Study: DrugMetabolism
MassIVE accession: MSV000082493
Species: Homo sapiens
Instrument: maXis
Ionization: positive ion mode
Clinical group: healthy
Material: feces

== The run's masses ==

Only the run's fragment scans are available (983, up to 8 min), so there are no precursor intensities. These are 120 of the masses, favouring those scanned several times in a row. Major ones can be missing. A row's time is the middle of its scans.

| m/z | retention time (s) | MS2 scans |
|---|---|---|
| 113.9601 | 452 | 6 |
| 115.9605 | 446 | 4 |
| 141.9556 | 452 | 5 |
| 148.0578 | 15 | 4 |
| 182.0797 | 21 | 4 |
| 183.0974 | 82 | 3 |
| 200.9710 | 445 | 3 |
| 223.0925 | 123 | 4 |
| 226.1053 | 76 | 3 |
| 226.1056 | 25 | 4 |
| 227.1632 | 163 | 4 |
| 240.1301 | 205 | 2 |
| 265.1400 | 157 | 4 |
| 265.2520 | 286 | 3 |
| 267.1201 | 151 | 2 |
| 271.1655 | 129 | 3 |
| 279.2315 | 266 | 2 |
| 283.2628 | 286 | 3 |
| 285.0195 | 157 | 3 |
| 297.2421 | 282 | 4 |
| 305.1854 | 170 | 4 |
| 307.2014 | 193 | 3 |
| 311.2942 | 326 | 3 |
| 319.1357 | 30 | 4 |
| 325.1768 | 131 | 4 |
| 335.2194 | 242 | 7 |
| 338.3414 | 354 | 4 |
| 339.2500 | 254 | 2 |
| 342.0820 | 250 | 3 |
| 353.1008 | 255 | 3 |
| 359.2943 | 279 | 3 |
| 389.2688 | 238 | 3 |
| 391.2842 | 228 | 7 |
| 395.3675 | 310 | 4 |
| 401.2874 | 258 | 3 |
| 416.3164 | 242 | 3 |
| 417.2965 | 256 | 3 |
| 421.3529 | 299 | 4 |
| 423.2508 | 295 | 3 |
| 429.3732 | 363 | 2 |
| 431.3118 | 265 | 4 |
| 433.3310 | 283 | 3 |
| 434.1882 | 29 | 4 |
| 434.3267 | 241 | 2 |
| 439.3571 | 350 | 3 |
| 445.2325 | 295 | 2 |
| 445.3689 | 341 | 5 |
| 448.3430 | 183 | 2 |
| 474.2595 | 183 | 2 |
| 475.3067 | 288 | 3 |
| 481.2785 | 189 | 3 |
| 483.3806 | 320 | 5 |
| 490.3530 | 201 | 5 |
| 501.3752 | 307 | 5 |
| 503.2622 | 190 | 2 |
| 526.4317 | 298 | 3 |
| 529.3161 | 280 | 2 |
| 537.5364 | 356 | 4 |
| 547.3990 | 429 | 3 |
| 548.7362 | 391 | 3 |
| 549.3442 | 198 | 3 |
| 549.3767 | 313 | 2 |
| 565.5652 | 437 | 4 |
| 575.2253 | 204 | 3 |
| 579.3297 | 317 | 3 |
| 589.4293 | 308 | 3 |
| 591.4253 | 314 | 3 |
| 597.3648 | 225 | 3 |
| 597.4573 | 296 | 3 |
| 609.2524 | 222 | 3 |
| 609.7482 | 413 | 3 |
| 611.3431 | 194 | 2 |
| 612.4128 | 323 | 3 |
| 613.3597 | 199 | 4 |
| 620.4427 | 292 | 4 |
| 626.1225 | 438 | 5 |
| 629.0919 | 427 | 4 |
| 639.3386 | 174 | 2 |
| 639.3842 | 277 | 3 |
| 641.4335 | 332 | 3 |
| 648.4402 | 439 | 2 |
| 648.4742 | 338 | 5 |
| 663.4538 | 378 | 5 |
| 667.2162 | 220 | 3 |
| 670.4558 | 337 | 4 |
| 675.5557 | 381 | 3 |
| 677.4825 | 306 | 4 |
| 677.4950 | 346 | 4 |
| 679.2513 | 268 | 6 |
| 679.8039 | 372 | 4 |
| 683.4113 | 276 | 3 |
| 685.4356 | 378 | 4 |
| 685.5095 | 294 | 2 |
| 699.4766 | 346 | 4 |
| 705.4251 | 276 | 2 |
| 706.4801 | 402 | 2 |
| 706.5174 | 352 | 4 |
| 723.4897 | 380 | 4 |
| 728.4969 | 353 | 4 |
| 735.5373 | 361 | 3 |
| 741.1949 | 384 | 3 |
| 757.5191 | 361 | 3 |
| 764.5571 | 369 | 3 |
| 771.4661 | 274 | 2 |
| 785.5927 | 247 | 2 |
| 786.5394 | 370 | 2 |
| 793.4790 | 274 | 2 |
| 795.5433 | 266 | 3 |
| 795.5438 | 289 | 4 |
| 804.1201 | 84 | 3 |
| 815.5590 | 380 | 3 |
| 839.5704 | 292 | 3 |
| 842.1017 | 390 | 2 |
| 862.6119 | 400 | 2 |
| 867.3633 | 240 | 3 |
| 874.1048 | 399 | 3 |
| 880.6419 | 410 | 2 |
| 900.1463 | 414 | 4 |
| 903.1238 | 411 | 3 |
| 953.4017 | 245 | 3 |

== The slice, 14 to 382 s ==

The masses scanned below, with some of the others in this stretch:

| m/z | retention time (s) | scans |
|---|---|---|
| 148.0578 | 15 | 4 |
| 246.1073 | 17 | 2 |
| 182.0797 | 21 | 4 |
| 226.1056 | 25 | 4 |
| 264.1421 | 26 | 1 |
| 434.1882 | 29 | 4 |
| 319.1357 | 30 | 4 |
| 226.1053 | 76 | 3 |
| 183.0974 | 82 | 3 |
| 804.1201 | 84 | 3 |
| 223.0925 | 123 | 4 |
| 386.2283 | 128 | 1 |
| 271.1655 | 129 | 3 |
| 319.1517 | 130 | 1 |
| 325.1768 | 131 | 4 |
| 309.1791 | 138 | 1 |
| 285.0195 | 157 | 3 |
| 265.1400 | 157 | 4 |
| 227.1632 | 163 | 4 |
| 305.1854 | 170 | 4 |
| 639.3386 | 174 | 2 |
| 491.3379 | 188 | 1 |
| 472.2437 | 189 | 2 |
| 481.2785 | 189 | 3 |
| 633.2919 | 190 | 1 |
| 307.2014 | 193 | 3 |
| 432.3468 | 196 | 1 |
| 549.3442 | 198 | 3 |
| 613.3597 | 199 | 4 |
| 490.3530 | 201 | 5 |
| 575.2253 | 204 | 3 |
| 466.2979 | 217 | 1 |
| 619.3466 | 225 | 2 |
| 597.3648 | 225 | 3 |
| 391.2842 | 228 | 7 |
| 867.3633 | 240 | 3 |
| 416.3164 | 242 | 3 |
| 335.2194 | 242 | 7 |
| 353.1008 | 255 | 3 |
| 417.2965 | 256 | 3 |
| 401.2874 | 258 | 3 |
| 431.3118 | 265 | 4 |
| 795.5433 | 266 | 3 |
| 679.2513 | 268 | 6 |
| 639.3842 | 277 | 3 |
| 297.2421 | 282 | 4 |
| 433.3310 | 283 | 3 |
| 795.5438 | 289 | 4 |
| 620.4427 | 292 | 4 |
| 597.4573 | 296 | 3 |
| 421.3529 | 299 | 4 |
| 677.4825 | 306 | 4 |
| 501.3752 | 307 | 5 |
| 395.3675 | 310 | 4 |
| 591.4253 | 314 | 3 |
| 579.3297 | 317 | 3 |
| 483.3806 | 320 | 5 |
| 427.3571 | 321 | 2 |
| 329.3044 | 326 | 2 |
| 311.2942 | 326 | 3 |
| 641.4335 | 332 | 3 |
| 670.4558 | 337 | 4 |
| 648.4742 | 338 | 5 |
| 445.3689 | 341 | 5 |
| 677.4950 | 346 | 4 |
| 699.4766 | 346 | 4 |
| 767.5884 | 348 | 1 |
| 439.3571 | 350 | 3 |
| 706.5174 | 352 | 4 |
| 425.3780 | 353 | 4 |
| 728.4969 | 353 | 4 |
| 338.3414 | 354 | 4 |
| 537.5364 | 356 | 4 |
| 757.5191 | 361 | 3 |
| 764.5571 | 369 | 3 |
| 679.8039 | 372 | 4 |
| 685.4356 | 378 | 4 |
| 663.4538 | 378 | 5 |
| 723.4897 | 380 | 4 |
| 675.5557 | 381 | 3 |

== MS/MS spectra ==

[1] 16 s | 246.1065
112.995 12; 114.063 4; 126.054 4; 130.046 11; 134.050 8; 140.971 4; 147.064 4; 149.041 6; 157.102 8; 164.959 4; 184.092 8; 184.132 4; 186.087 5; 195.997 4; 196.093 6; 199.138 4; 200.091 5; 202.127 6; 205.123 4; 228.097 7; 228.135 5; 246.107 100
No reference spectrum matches. No formula scored well. Precursor loses H2O to 228.097, C2H4O2 to 186.087, C5H8O4 to 114.063.

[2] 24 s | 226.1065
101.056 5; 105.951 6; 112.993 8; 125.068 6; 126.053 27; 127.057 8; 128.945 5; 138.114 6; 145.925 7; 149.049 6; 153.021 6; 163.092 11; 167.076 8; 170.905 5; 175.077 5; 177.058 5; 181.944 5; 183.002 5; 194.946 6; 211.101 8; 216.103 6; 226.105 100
Best ion formula, uncertain: C11H16NO4+. A better scan would help confirm this.

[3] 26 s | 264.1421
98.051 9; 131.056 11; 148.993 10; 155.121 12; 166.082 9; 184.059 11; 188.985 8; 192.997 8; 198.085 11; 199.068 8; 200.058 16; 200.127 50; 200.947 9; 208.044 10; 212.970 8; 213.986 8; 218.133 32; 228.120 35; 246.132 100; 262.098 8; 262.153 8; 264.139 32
Best ion formula, uncertain: C11H22NO6+. A better scan would help confirm this.
Annotated peaks:
  184.059 = C8H10NO4+
  200.127 = C10H18NO3+ loss of CH2O2 + H2O
  228.120 = C11H18NO4+ loss of 2 H2O
  246.132 = C11H20NO5+ loss of H2O

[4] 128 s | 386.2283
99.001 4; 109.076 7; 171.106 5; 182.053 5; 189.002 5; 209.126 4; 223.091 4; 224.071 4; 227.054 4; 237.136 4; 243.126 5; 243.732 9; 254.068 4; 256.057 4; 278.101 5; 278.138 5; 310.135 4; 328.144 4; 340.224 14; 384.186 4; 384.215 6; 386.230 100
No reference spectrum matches. No formula scored well. Precursor loses CH2O2 to 340.224. Small ions: 109.076 C6H9N2+.

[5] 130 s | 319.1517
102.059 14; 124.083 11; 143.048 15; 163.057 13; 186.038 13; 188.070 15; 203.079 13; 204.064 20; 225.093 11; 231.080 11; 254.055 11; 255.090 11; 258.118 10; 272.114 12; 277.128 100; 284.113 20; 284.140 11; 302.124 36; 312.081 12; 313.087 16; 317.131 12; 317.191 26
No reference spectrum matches. Formula candidates: C13H23N2O7+, score 0.16. Precursor loses NH3 to 302.124, H2O + NH3 to 284.113.

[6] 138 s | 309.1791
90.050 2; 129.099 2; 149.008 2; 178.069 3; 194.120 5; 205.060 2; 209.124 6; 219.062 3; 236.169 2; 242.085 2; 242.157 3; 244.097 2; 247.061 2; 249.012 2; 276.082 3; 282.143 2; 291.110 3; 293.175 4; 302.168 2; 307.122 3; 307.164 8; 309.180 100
Best ion formula, uncertain: C16H25N2O4+. The call may need more than this one scan.

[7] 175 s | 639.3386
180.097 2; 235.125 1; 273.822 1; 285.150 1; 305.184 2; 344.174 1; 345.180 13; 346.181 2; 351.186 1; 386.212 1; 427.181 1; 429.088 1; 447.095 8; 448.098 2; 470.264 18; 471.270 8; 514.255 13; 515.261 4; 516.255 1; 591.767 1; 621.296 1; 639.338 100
Best ion formula, uncertain: C34H47N4O8+.
Annotated peaks:
  180.097 = C5H14N3O4+
  305.184 = C17H25N2O3+
  344.174 = C22H22N3O+
  516.255 = C28H38NO8+
  639.338 = C34H47N4O8+ (precursor)

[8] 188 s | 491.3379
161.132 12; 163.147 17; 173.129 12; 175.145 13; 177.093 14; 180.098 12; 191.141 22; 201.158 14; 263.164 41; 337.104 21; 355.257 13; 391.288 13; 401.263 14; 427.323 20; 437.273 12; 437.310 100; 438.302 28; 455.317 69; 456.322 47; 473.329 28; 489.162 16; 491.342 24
Best ion formula, uncertain: C29H47O6+.

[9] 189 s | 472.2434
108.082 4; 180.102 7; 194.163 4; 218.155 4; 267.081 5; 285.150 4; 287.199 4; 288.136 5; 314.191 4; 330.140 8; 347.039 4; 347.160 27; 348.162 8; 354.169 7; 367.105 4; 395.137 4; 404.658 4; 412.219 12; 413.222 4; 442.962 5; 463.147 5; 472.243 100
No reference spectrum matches. No formula scored well. Precursor loses C2H4O2 to 412.219. Small ions: 108.082 C7H10N+.

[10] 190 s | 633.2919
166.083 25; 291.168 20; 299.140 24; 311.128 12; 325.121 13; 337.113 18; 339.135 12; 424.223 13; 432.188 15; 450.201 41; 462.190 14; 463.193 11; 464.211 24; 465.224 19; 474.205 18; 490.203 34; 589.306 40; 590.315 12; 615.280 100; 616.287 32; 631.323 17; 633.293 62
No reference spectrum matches. Formula candidates: C39H41N2O6+, score 0.12; C35H47NaO7P+, score 0.09. Precursor loses H2O to 615.280.

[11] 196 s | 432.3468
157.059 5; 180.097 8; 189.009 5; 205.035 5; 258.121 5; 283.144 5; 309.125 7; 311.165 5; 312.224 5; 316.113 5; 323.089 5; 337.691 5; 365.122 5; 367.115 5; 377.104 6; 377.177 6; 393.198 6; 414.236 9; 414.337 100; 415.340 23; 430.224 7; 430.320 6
Best ion formula, uncertain: C27H46NO3+.
Annotated peaks:
  414.337 = C27H44NO2+ loss of H2O

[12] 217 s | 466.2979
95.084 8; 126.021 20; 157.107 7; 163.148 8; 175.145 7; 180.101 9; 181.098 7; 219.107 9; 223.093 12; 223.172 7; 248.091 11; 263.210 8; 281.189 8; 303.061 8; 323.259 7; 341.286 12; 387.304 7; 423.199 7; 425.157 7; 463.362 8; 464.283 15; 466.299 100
Tentatively Taurolithocholic acid, CC(CCC(=O)NCCS(=O)(=O)O)C1CCC2C3CCC4CC(O)CCC4(C)C3CCC12C or a related isomer (C26H45NO5S, [M+H-H2O]+).

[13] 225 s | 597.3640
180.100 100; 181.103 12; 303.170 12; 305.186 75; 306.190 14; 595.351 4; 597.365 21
Likely Stercobilinogen, CCC1C(=O)NC(Cc2[nH]c(Cc3[nH]c(CC4NC(=O)C(C)C4CC)c(C)c3CCC(=O)O)c(CCC(=O)O)c2C)C1C (C33H48N4O6, [M+H]+). Class: Tetrapyrroles and derivatives.
Annotated peaks:
  180.100 = C10H14NO2+
  303.170 = C17H23N2O3+
  597.365 = C33H49N4O6+ (precursor)
Structure candidates for C33H48N4O6 [M+H]+, most likely first:
  Stercobilinogen, CCC1C(=O)NC(Cc2[nH]c(Cc3[nH]c(CC4NC(=O)C(C)C4CC)c(C)c3CCC(=O)O)c(CCC(=O)O)c2C)C1C, p=0.72
  other, p=0.28

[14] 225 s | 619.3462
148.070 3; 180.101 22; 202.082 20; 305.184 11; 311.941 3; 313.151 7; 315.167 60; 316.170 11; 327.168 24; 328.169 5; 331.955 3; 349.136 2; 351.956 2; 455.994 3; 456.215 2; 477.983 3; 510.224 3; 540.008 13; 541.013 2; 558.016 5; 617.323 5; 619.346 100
Appears at about the same time as scan 13, and together they fit one molecule, C33H48N4O6, as [M+H]+ there and [M+Na]+ here. Tentatively Stercobilinogen, CCC1C(=O)NC(Cc2[nH]c(Cc3[nH]c(CC4NC(=O)C(C)C4CC)c(C)c3CCC(=O)O)c(CCC(=O)O)c2C)C1C (C33H48N4O6, [M+Na]+).
Annotated peaks:
  148.070 = C4H10N3O3+
  180.101 = C10H14NO2+
  619.346 = C33H48N4NaO6+ (precursor)
Structure candidates for C33H48N4O6 [M+Na]+, most likely first:
  Stercobilinogen, CCC1C(=O)NC(Cc2[nH]c(Cc3[nH]c(CC4NC(=O)C(C)C4CC)c(C)c3CCC(=O)O)c(CCC(=O)O)c2C)C1C, p=0.69
  other, p=0.31

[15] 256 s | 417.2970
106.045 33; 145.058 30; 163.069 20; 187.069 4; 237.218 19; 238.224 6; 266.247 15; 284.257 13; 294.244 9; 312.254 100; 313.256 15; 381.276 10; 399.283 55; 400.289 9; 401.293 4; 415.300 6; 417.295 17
Likely formula C21H40N2O6 ([M+H]+, ion C21H41N2O6+).
Annotated peaks:
  163.069 = C5H11N2O4+
  187.069 = C7H11N2O4+
  237.218 = C16H29O+
  266.247 = C17H32NO+
  284.257 = C17H34NO2+
  294.244 = C18H32NO2+
  312.254 = C18H34NO3+
  381.276 = C21H37N2O4+ loss of 2 H2O
  399.283 = C21H39N2O5+ loss of H2O
  417.295 = C21H41N2O6+ (precursor)
Structure candidates for C21H40N2O6 [M+H]+, most likely first:
  CCCCCCCCCCCCCC(O)CC(=O)NCC(=O)NC(CO)C(=O)O (in silico), p=0.20
  CC(C)CCCCCCCCCCC(O)CC(=O)NCC(=O)NC(CO)C(=O)O (in silico), p=0.04
  other, p=0.76

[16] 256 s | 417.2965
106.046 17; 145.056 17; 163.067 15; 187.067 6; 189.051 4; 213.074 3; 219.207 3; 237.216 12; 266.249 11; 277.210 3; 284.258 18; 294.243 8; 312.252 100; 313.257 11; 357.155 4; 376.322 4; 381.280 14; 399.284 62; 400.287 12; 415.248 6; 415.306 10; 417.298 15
Likely formula C21H40N2O6 ([M+H]+, ion C21H41N2O6+).
Annotated peaks:
  189.051 = C6H9N2O5+
  266.249 = C17H32NO+
  284.258 = C17H34NO2+
  294.243 = C18H32NO2+
  312.252 = C18H34NO3+
  399.284 = C21H39N2O5+ loss of H2O
  417.298 = C21H41N2O6+ (precursor)
Structure candidates for C21H40N2O6 [M+H]+, most likely first:
  CCCCCCCCCCCCCC(O)CC(=O)NCC(=O)NC(CO)C(=O)O (in silico), p=0.20
  CC(C)CCCCCCCCCCC(O)CC(=O)NCC(=O)NC(CO)C(=O)O (in silico), p=0.04
  other, p=0.76

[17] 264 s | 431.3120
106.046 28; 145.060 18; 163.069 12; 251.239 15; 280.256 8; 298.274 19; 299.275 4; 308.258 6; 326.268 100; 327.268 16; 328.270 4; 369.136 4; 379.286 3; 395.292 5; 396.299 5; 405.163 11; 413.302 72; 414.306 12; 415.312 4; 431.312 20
Likely formula C22H42N2O6 ([M+H]+, ion C22H43N2O6+).
Annotated peaks:
  145.060 = C5H9N2O3+
  163.069 = C5H11N2O4+
  298.274 = C18H36NO2+
  308.258 = C19H34NO2+
  326.268 = C19H36NO3+
  395.292 = C22H39N2O4+ loss of 2 H2O
  413.302 = C22H41N2O5+ loss of H2O
  431.312 = C22H43N2O6+ (precursor)
Structure candidates for C22H42N2O6 [M+H]+, most likely first:
  N-3-hydroxy-13-methyl-hexadecanoyl glycyl-serine, CC(C)CCCCCCCCCCCC(O)CC(=O)NCC(=O)NC(CO)C(=O)O, p=0.46
  CCCCCCCCCCCCCCC(O)CC(=O)NCC(=O)NC(CO)C(=O)O (in silico), p=0.04
  other, p=0.50

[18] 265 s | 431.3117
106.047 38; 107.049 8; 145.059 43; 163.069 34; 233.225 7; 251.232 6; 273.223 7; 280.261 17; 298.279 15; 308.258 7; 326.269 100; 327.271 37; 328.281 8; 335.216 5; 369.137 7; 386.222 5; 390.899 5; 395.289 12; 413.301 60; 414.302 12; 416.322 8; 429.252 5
Likely formula C22H42N2O6 ([M+H]+, ion C22H43N2O6+).
Annotated peaks:
  145.059 = C5H9N2O3+
  233.225 = C17H29+
  280.261 = C18H34NO+
  308.258 = C19H34NO2+
  326.269 = C19H36NO3+
  328.281 = C19H38NO3+
  335.216 = C15H31N2O6+ loss of C7H12
  395.289 = C22H39N2O4+ loss of 2 H2O
  413.301 = C22H41N2O5+ loss of H2O
Structure candidates for C22H42N2O6 [M+H]+, most likely first:
  N-3-hydroxy-13-methyl-hexadecanoyl glycyl-serine, CC(C)CCCCCCCCCCCC(O)CC(=O)NCC(=O)NC(CO)C(=O)O, p=0.46
  CCCCCCCCCCCCCCC(O)CC(=O)NCC(=O)NC(CO)C(=O)O (in silico), p=0.04
  other, p=0.50

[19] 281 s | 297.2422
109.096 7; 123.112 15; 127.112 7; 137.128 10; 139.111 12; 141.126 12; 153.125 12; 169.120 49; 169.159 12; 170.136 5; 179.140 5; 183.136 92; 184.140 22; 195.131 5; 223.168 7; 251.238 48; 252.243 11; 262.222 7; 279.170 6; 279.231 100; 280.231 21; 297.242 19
Composition C18H33O3+; not identified further.
Annotated peaks:
  127.112 = C8H15O+
  139.111 = C9H15O+
  141.126 = C9H17O+
  153.125 = C10H17O+
  169.159 = C11H21O+
  183.136 = C11H19O2+
  223.168 = C14H23O2+ loss of C4H10O
  251.238 = C17H31O+ loss of CH2O2
  279.231 = C18H31O2+ loss of H2O
  297.242 = C18H33O3+ (precursor)

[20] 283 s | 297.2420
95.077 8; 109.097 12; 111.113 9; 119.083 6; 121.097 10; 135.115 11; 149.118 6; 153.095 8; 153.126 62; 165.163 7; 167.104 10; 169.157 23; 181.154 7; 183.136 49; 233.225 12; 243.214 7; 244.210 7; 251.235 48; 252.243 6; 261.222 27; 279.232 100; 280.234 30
Likely formula C18H32O3 ([M+H]+, ion C18H33O3+).
Annotated peaks:
  135.115 = C10H15+
  149.118 = C7H17O3+
  153.126 = C10H17O+
  165.163 = C12H21+
  169.157 = C11H21O+
  183.136 = C11H19O2+
  233.225 = C17H29+ loss of CH2O2 + H2O
  251.235 = C17H31O+ loss of CH2O2
  261.222 = C18H29O+ loss of 2 H2O
  279.232 = C18H31O2+ loss of H2O

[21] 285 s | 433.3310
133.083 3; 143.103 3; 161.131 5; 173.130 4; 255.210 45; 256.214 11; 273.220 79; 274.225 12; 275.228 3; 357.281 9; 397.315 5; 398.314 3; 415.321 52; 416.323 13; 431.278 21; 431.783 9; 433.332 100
Composition C27H45O4+; not identified further.
Annotated peaks:
  161.131 = C12H17+
  173.130 = C13H17+
  255.210 = C19H27+
  273.220 = C19H29O+
  357.281 = C24H37O2+ loss of C3H8O2
  415.321 = C27H43O3+ loss of H2O
  433.332 = C27H45O4+ (precursor)

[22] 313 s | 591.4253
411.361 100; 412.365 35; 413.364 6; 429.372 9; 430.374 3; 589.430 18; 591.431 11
Likely formula C35H58O7 ([M+H]+, ion C35H59O7+).
Annotated peaks:
  411.361 = C29H47O+
  429.372 = C29H49O2+
Structure candidates for C35H58O7 [M+H]+, most likely first:
  CCC(CCC(C)C1CCC2C3C(=O)C=C4CC(OC5OC(CO)C(O)C(O)C5O)CCC4(C)C3CCC12C)C(C)C, p=0.47
  other, p=0.53

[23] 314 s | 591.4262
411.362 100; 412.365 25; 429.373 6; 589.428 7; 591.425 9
Likely formula C35H58O7 ([M+H]+, ion C35H59O7+).
Annotated peaks:
  411.362 = C29H47O+
  429.373 = C29H49O2+
  591.425 = C35H59O7+ (precursor)
Structure candidates for C35H58O7 [M+H]+, most likely first:
  CCC(CCC(C)C1CCC2C3C(=O)C=C4CC(OC5OC(CO)C(O)C(O)C5O)CCC4(C)C3CCC12C)C(C)C, p=0.47
  other, p=0.53

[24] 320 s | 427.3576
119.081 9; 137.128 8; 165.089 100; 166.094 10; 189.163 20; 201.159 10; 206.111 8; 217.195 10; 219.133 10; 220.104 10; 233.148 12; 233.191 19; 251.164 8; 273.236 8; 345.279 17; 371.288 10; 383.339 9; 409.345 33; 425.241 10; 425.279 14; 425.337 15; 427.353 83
Composition C29H47O2+; not identified further.
Annotated peaks:
  165.089 = C10H13O2+
  189.163 = C14H21+
  217.195 = C16H25+
  233.191 = C16H25O+
  345.279 = C23H37O2+ loss of C6H10
  409.345 = C29H45O+ loss of H2O
  427.353 = C29H47O2+ (precursor)
Structure candidates for C29H46O2 [M+H]+, most likely first:
  CC(C)=CCCC(C)=CCCC(C)CCCC1(C)CCc2c(C)c(O)c(C)c(C)c2O1, p=0.15
  other, p=0.85

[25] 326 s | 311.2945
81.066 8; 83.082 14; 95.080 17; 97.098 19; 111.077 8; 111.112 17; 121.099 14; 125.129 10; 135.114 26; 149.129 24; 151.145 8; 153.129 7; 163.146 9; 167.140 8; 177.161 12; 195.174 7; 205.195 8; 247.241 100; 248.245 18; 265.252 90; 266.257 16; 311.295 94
Likely formula C20H38O2 ([M+H]+, ion C20H39O2+). Class: Fatty Acyls.
Annotated peaks:
  163.146 = C12H19+
  195.174 = C13H23O+
  247.241 = C18H31+
  265.252 = C18H33O+ loss of C2H6O
  311.295 = C20H39O2+ (precursor)

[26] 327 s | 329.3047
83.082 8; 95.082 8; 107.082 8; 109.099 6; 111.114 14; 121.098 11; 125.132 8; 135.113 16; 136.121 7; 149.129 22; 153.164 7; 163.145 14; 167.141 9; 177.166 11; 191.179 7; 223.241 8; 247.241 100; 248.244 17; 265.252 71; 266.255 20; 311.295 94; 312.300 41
Composition C20H41O3+; not identified further. This ion alone may not settle the call.
Annotated peaks:
  125.132 = C9H17+
  153.164 = C11H21+
  167.141 = C11H19O+
  223.241 = C16H31+
  247.241 = C18H31+
  265.252 = C18H33O+
  311.295 = C20H39O2+ loss of H2O

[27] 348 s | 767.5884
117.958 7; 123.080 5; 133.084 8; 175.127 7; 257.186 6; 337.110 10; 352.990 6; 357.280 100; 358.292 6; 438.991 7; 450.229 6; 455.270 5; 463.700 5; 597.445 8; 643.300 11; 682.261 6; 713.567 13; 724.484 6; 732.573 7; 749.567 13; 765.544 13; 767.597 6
Likely formula C48H78O7 ([M+H]+, ion C48H79O7+). A better scan would help confirm this.
Annotated peaks:
  123.080 = C8H11O+
  257.186 = C18H25O+
  357.280 = C24H37O2+
  597.445 = C38H61O5+
  713.567 = C45H77O6+ loss of C3H2O
  749.567 = C48H77O6+ loss of H2O
Structure candidates for C48H78O7 [M+H]+, most likely first:
  CC(CCC(=O)OC1CCC2(C)C(CCC3C2CC(O)C2(C)C(C(C)CCC(=O)O)CCC32)C1)C1CCC2C3CCC4CC(O)CCC4(C)C3CC(O)C12C, p=0.06
  CC(CCC(=O)OC1CCC2(C)C(C1)CC(O)C1C2CCC2(C)C(C(C)CCC(=O)O)CCC12)C1CCC2C3C(O)CC4CC(O)CCC4(C)C3CCC12C, p=0.05
  CC(CCC(=O)O)C1CCC2C3C(O)CC4CC(OC(=O)CCC(C)C5CCC6C7CCC8CC(O)CCC8(C)C7CC(O)C56C)CCC4(C)C3CCC12C, p=0.03
  other, p=0.86

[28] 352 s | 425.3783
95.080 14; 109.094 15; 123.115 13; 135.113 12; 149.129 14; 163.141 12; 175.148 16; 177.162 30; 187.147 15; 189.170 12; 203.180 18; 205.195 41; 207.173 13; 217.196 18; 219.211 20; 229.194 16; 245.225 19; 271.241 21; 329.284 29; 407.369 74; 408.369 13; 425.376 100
Composition C30H49O+; not identified further.
Annotated peaks:
  123.115 = C9H15+
  175.148 = C13H19+
  177.162 = C13H21+
  187.147 = C14H19+
  203.180 = C15H23+
  205.195 = C15H25+
  207.173 = C14H23O+
  217.196 = C16H25+
  219.211 = C16H27+
  229.194 = C17H25+
  245.225 = C18H29+
  271.241 = C20H31+
  329.284 = C23H37O+ loss of C7H12
  407.369 = C30H47+ loss of H2O
  425.376 = C30H49O+ (precursor)

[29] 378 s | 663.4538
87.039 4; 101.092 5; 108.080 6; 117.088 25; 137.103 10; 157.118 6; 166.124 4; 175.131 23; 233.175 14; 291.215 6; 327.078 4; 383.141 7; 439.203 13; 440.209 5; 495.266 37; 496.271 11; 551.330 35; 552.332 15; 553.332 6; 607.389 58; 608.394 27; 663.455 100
Formula C42H63O4P, ion [M+H]+. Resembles Tris(2,4-di-tert-butylphenyl)phosphate (CC(C)(C)c1ccc(OP(=O)(Oc2ccc(C(C)(C)C)cc2C(C)(C)C)Oc2ccc(C(C)(C)C)cc2C(C)(C)C)c(C(C)(C)C)c1) but not peak for peak; possibly an isomer.
Annotated peaks:
  383.141 = C22H24O4P+
  439.203 = C26H32O4P+
  495.266 = C30H40O4P+
  551.330 = C34H48O4P+
  607.389 = C38H56O4P+ loss of C4H8
  663.455 = C42H64O4P+ (precursor)

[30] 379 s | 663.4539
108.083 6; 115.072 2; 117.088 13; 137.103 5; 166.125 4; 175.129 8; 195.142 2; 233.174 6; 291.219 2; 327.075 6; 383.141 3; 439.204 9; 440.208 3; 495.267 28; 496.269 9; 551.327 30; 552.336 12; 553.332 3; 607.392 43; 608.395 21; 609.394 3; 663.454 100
Formula C42H63O4P, ion [M+H]+. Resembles Tris(2,4-di-tert-butylphenyl)phosphate (CC(C)(C)c1cc(C(C)(C)C)ccc1OP(=O)(Oc1ccc(C(C)(C)C)cc1C(C)(C)C)Oc1ccc(C(C)(C)C)cc1C(C)(C)C) but not peak for peak; possibly an isomer.
Annotated peaks:
  327.075 = C18H16O4P+
  383.141 = C22H24O4P+
  439.204 = C26H32O4P+
  495.267 = C30H40O4P+
  551.327 = C34H48O4P+
  607.392 = C38H56O4P+ loss of C4H8
  663.454 = C42H64O4P+ (precursor)

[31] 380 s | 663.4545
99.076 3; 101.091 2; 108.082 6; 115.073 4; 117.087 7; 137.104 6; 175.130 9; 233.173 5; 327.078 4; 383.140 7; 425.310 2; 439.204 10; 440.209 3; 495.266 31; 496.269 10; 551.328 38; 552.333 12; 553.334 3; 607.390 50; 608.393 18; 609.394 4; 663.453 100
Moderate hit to Tris(2,4-di-tert-butylphenyl)phosphate, CC(C)(C)c1ccc(OP(=O)(Oc2ccc(C(C)(C)C)cc2C(C)(C)C)Oc2ccc(C(C)(C)C)cc2C(C)(C)C)c(C(C)(C)C)c1; C42H63O4P as [M+H]+. The formula is firmer than the structure.
Annotated peaks:
  383.140 = C22H24O4P+
  439.204 = C26H32O4P+
  495.266 = C30H40O4P+
  551.328 = C34H48O4P+
  607.390 = C38H56O4P+ loss of C4H8
  663.453 = C42H64O4P+ (precursor)

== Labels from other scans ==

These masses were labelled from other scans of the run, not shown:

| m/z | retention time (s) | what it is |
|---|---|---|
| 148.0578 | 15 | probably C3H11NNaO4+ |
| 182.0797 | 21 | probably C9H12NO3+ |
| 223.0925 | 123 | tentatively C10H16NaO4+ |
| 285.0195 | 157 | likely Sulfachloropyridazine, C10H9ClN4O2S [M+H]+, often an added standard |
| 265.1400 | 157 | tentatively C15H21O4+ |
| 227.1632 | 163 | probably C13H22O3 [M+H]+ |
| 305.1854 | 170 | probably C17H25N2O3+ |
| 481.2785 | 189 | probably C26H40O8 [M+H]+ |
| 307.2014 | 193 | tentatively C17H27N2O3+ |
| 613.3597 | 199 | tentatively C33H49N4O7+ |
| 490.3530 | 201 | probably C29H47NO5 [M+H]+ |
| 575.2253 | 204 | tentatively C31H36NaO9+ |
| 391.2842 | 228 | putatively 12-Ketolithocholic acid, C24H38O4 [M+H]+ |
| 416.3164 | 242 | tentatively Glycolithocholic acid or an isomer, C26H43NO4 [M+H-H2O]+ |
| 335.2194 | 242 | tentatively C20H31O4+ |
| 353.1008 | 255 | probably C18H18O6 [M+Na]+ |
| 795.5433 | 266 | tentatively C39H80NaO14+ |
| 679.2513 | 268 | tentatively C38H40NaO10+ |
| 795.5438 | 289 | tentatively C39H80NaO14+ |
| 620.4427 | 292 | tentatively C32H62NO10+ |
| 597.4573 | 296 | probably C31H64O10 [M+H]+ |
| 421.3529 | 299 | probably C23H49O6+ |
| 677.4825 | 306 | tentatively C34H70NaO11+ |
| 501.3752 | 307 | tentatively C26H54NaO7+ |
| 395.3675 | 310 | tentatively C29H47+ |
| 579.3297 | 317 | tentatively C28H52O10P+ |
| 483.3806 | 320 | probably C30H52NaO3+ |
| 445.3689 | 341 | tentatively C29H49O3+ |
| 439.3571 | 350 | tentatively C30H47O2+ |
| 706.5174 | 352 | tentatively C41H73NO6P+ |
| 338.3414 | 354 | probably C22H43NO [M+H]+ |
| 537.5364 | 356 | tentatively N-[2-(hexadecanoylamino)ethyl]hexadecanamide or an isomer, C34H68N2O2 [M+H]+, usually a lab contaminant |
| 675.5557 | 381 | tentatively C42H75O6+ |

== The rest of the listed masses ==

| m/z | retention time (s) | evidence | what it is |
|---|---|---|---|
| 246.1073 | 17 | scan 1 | unknown |
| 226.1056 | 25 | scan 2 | tentatively C11H16NO4+ |
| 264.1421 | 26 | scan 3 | tentatively C11H22NO6+ |
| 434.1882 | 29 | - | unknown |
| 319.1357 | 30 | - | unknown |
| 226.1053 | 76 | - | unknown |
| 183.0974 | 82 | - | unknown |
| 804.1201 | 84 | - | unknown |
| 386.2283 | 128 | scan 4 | unknown |
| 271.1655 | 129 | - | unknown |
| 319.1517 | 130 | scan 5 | unknown |
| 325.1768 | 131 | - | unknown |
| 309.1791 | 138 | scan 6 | tentatively C16H25N2O4+ |
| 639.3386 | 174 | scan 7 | tentatively C34H47N4O8+ |
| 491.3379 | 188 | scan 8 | tentatively C29H47O6+ |
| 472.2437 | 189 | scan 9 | unknown |
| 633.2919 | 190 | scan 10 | unknown |
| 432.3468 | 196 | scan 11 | tentatively C27H46NO3+ |
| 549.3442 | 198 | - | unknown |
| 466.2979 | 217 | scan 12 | tentatively Taurolithocholic acid or an isomer, C26H45NO5S [M+H-H2O]+ |
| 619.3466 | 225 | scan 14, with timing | probably [M+Na]+ of the molecule that gives 597.3648 (likely Stercobilinogen) |
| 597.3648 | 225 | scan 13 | likely Stercobilinogen, C33H48N4O6 [M+H]+ |
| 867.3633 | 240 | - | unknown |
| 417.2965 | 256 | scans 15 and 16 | probably C21H40N2O6 [M+H]+ |
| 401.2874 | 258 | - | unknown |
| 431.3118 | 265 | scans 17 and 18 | probably C22H42N2O6 [M+H]+ |
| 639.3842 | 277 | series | likely a PEG-type polymer or detergent, in a series with steps of C2H4O |
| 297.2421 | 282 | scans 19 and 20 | probably C18H32O3 [M+H]+ |
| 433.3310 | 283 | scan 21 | C27H45O4+ |
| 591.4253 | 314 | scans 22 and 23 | probably C35H58O7 [M+H]+ |
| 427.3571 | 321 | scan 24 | C29H47O2+ |
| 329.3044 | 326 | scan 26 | probably C20H41O3+ |
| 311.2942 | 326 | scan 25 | probably C20H38O2 [M+H]+ |
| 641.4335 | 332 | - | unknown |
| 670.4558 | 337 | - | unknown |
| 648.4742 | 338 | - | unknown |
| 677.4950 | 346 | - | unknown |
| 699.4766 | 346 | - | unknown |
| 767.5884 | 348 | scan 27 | probably C48H78O7 [M+H]+ |
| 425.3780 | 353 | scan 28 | C30H49O+ |
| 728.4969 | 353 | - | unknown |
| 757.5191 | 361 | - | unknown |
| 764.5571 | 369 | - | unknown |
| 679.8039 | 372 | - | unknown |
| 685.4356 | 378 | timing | probably [M+Na]+ of the molecule that gives 663.4538 (tentatively Tris(2,4-di-tert-butylphenyl)phosphate or an isomer), usually a lab contaminant |
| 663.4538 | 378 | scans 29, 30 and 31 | tentatively Tris(2,4-di-tert-butylphenyl)phosphate or an isomer, C42H63O4P [M+H]+, usually a lab contaminant |
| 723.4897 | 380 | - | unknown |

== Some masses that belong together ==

- At 225 s, 2 masses probably come from one molecule, likely Stercobilinogen (C33H48N4O6): 597.3648 [M+H]+ and 619.3466 [M+Na]+.
- At 378 s, 2 masses probably come from one molecule, tentatively Tris(2,4-di-tert-butylphenyl)phosphate or an isomer (C42H63O4P), usually a lab contaminant: 663.4538 [M+H]+ and 685.4356 [M+Na]+.